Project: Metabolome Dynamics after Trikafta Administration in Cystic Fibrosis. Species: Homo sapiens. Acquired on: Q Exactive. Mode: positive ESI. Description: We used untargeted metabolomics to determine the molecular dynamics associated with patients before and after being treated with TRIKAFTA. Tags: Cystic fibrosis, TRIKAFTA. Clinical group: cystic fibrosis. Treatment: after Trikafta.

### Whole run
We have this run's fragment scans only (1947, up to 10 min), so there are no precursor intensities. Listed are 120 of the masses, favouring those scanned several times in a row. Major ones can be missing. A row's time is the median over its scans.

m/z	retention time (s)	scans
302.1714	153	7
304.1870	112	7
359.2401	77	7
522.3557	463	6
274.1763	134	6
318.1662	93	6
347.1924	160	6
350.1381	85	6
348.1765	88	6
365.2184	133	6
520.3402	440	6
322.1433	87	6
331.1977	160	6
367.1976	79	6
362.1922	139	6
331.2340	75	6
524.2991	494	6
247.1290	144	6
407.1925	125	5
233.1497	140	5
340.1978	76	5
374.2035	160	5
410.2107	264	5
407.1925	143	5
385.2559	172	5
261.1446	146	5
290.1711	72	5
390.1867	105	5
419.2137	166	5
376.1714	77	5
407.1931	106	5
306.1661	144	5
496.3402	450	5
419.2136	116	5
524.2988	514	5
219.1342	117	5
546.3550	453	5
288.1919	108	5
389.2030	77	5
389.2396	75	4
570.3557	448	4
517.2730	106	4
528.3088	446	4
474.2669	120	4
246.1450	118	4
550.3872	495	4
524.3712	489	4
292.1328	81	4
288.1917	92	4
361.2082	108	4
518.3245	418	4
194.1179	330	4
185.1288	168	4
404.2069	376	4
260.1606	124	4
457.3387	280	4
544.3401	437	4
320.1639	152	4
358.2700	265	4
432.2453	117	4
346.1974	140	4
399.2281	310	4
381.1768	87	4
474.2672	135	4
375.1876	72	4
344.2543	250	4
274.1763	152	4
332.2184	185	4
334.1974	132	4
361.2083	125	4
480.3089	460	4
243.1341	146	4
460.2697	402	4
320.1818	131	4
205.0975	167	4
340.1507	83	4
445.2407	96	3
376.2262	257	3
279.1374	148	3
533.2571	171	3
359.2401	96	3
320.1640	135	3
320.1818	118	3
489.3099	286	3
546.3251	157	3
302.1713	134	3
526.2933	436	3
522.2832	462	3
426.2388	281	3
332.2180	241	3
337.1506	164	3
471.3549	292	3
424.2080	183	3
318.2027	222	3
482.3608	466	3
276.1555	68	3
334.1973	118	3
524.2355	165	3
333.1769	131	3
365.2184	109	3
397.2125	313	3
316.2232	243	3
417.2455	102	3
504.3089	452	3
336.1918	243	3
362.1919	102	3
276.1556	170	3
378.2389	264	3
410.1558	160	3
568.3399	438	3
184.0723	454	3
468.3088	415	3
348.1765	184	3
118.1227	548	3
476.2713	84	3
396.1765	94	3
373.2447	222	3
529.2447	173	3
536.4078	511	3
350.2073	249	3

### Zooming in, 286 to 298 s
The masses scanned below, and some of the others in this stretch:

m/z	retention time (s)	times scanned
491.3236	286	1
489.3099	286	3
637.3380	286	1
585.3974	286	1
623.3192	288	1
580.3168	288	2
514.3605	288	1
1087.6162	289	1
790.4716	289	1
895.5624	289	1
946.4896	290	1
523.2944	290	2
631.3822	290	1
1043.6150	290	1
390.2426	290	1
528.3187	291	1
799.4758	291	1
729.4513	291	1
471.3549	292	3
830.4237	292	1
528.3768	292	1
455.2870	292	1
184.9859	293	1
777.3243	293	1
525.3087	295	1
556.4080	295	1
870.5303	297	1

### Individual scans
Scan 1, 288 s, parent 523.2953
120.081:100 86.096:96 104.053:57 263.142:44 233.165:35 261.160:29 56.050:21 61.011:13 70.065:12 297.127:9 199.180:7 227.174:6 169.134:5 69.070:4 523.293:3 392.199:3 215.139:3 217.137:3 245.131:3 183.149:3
Ranked ion formulas (unconfirmed): C26H43N4O5S+, score 0.43. Low-mass fragments fit 120.081 C8H10N+, 86.096 C5H12N+, 70.065 C4H8N+, 56.050 C3H6N+.

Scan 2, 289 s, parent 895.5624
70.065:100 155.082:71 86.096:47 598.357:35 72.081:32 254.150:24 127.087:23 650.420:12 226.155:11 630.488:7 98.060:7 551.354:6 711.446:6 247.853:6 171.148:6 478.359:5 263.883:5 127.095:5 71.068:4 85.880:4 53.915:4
Low-mass fragments fit 155.082 C7H11N2O2+, 127.087 C6H11N2O+, 98.060 C5H8NO+, 86.096 C5H12N+, 72.081 C4H10N+, 70.065 C4H8N+.

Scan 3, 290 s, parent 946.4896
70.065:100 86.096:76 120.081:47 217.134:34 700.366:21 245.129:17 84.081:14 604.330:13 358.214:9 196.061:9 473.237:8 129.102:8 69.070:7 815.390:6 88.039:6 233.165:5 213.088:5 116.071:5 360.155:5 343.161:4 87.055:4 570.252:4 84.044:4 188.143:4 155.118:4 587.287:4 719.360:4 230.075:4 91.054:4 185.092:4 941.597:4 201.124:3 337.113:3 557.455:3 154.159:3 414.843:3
Low-mass fragments fit 129.102 C6H13N2O+, 120.081 C8H10N+, 88.039 C3H6NO2+, 86.096 C5H12N+, 84.081 C5H10N+, 70.065 C4H8N+, 69.070 C5H9+.

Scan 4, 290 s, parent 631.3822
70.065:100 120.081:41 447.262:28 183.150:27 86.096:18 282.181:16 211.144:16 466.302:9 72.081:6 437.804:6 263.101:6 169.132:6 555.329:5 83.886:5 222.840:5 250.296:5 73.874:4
Ion formula probably C32H51N6O7+.
Assigned peaks:
- 555.329: C29H43N6O5+ (C3H8O2 lost)
- 466.302: C23H40N5O5+ (C9H11NO2 lost)
- 282.181: C14H24N3O3+
- 211.144: C11H19N2O2+
- 183.150: C10H19N2O+
- 120.081: C8H10N+
- 86.096: C5H12N+
- 72.081: C4H10N+
- 70.065: C4H8N+

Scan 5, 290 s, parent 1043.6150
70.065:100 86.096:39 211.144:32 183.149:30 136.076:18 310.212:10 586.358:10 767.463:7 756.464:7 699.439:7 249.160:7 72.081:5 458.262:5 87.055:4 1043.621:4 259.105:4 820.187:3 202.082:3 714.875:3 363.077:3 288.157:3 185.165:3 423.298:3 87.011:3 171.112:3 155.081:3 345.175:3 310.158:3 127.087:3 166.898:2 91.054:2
Low-mass fragments fit 136.076 C8H10NO+, 86.096 C5H12N+, 70.065 C4H8N+.

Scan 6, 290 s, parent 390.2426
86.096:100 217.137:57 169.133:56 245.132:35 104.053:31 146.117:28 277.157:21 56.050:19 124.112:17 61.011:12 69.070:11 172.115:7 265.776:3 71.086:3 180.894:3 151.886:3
C18H36N3O4S+; most likely C18H35N3O4S as [M+H]+. No structure assigned.
Assigned peaks:
- 277.157: C12H25N2O3S+ (C6H11NO lost)
- 245.132: C11H21N2O2S+ (C7H15NO2 lost)
- 217.137: C10H21N2OS+ (C8H15NO3 lost)
- 172.115: C9H18NS+
- 169.133: C9H17N2O+
- 146.117: C7H16NO2+
- 124.112: C8H14N+
- 104.053: C4H10NS+
- 86.096: C5H12N+
- 69.070: C5H9+
- 61.011: C2H5S+
- 56.050: C3H6N+

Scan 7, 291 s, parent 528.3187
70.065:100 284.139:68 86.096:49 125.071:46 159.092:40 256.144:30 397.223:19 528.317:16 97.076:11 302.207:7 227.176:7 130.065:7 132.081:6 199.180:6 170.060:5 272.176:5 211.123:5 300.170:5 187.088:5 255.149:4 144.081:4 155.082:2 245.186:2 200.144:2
C28H42N5O5+; most likely C28H41N5O5 as [M+H]+. No structure assigned.
Assigned peaks:
- 528.317: precursor
- 397.223: C22H29N4O3+ (C6H13NO2 lost)
- 302.207: C14H28N3O4+
- 300.170: C17H22N3O2+
- 284.139: C16H18N3O2+
- 272.176: C16H22N3O+
- 256.144: C15H18N3O+
- 255.149: C16H19N2O+
- 227.176: C12H23N2O2+
- 211.123: C14H15N2+
- 199.180: C11H23N2O+
- 170.060: C11H8NO+
- 159.092: C10H11N2+
- 144.081: C10H10N+
- 132.081: C9H10N+
- 130.065: C9H8N+
- 125.071: C6H9N2O+
- 97.076: C5H9N2+
- 86.096: C5H12N+
- 70.065: C4H8N+

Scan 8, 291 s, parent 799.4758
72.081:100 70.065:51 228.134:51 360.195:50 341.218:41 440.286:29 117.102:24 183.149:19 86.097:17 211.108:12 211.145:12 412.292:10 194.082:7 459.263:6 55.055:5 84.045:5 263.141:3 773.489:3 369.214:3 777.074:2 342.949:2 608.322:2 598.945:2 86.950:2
Low-mass fragments fit 117.102 C5H13N2O+, 86.097 C5H12N+, 84.045 C4H6NO+, 72.081 C4H10N+, 70.065 C4H8N+, 55.055 C4H7+.

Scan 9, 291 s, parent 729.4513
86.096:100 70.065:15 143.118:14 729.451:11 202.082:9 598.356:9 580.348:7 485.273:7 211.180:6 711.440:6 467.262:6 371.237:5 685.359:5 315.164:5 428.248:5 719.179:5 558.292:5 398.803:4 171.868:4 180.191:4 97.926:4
Ranked ion formulas (unconfirmed): C33H61N8O10+, score 0.22. Low-mass fragments fit 143.118 C7H15N2O+, 86.096 C5H12N+, 70.065 C4H8N+.

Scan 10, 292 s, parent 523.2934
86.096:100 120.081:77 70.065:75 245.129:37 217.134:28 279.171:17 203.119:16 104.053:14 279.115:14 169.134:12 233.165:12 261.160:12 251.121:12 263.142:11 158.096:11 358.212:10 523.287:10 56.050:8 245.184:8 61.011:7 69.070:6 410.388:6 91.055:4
Low-mass fragments fit 169.134 C9H17N2O+, 158.096 C11H12N+, 120.081 C8H10N+, 86.096 C5H12N+, 70.065 C4H8N+, 69.070 C5H9+, 56.050 C3H6N+.

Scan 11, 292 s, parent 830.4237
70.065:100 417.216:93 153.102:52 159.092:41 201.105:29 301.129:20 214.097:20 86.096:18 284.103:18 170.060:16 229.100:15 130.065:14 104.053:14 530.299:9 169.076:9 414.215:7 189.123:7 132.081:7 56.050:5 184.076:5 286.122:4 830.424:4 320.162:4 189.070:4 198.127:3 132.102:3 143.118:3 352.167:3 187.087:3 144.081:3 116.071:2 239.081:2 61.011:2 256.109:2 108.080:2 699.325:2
Low-mass fragments fit 159.092 C10H11N2+, 153.102 C8H13N2O+, 132.081 C9H10N+, 130.065 C9H8N+, 86.096 C5H12N+, 70.065 C4H8N+, 56.050 C3H6N+.

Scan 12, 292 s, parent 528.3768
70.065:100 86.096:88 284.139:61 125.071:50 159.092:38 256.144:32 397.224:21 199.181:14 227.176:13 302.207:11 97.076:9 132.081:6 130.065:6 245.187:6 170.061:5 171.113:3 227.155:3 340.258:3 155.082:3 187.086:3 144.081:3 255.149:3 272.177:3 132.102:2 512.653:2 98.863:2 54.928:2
C26H50N5O6+; most likely C26H49N5O6 as [M+H]+. No structure assigned. This scan alone may not settle the call.
Assigned peaks:
- 302.207: C14H28N3O4+
- 284.139: C16H18N3O2+
- 256.144: C15H18N3O+
- 245.187: C12H25N2O3+
- 227.176: C12H23N2O2+
- 199.181: C11H23N2O+
- 170.061: C11H8NO+
- 159.092: C10H11N2+
- 132.081: C9H10N+
- 130.065: C9H8N+
- 125.071: C6H9N2O+
- 97.076: C5H9N2+
- 86.096: C5H12N+
- 70.065: C4H8N+

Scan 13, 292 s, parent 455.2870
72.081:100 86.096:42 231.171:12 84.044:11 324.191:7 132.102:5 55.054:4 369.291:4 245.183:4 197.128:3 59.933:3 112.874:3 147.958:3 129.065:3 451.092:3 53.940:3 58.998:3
Ion formula C22H39N4O6+; adduct and structure open.
Assigned peaks:
- 231.171: C11H23N2O3+
- 132.102: C6H14NO2+
- 86.096: C5H12N+
- 84.044: C4H6NO+
- 72.081: C4H10N+

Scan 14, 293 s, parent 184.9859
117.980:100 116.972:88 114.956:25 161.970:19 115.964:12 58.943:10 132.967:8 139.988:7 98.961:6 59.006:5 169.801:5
Likely inorganic or metal-containing ion.

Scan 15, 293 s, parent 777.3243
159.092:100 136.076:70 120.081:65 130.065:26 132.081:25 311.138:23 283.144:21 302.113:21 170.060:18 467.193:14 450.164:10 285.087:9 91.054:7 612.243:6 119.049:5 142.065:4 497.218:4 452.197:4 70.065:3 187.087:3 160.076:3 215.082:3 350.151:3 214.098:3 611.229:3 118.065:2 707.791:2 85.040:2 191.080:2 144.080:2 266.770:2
C42H45N6O9+; most likely C42H44N6O9 as [M+H]+. No structure assigned.
Candidates for C42H44N6O9 [M+H]+, with the chance of each:
- 21% NC(Cc1ccccc1)C(=O)NC(Cc1ccc(O)cc1)C(=O)NC(CC(=O)O)C(=O)NC(Cc1c[nH]c2ccccc12)C(=O)NC(Cc1ccccc1)C(=O)O
- 5% NC(Cc1c[nH]c2ccccc12)C(=O)NC(Cc1ccc(O)cc1)C(=O)NC(Cc1ccccc1)C(=O)NC(Cc1ccccc1)C(=O)NC(CC(=O)O)C(=O)O (in silico)
- 74% not listed
Assigned peaks:
- 467.193: C24H27N4O6+
- 311.138: C18H19N2O3+
- 302.113: C15H16N3O4+
- 285.087: C15H13N2O4+
- 283.144: C17H19N2O2+
- 170.060: C11H8NO+
- 159.092: C10H11N2+
- 142.065: C10H8N+
- 136.076: C8H10NO+
- 132.081: C9H10N+
- 130.065: C9H8N+
- 120.081: C8H10N+
- 119.049: C8H7O+
- 91.054: C7H7+

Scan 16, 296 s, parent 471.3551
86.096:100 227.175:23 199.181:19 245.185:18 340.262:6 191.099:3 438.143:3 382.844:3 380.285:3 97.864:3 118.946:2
C24H47N4O5+; most likely C24H46N4O5 as [M+H]+. No structure assigned.
Assigned peaks:
- 245.185: C12H25N2O3+
- 227.175: C12H23N2O2+
- 199.181: C11H23N2O+
- 86.096: C5H12N+

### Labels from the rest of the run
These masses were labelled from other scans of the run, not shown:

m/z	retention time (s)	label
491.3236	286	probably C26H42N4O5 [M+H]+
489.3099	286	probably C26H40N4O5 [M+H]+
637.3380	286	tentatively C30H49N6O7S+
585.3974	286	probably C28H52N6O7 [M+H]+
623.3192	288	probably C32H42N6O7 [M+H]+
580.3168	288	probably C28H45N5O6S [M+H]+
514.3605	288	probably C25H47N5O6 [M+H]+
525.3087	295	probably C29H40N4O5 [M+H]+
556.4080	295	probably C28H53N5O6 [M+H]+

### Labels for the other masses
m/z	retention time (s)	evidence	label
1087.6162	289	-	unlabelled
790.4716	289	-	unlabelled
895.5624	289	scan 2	unlabelled
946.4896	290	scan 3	unlabelled
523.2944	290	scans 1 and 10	unlabelled
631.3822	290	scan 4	tentatively C32H51N6O7+
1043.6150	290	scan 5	unlabelled
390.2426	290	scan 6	probably C18H35N3O4S [M+H]+
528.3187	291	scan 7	probably C28H41N5O5 [M+H]+
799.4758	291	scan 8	unlabelled
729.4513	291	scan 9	unlabelled
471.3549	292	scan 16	probably C24H46N4O5 [M+H]+
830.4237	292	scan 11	unlabelled
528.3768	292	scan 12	probably C26H49N5O6 [M+H]+
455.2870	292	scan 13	C22H39N4O6+
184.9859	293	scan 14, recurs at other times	probably an inorganic or metal-containing ion (perhaps background, or a peak's tail)
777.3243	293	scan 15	probably C42H44N6O9 [M+H]+
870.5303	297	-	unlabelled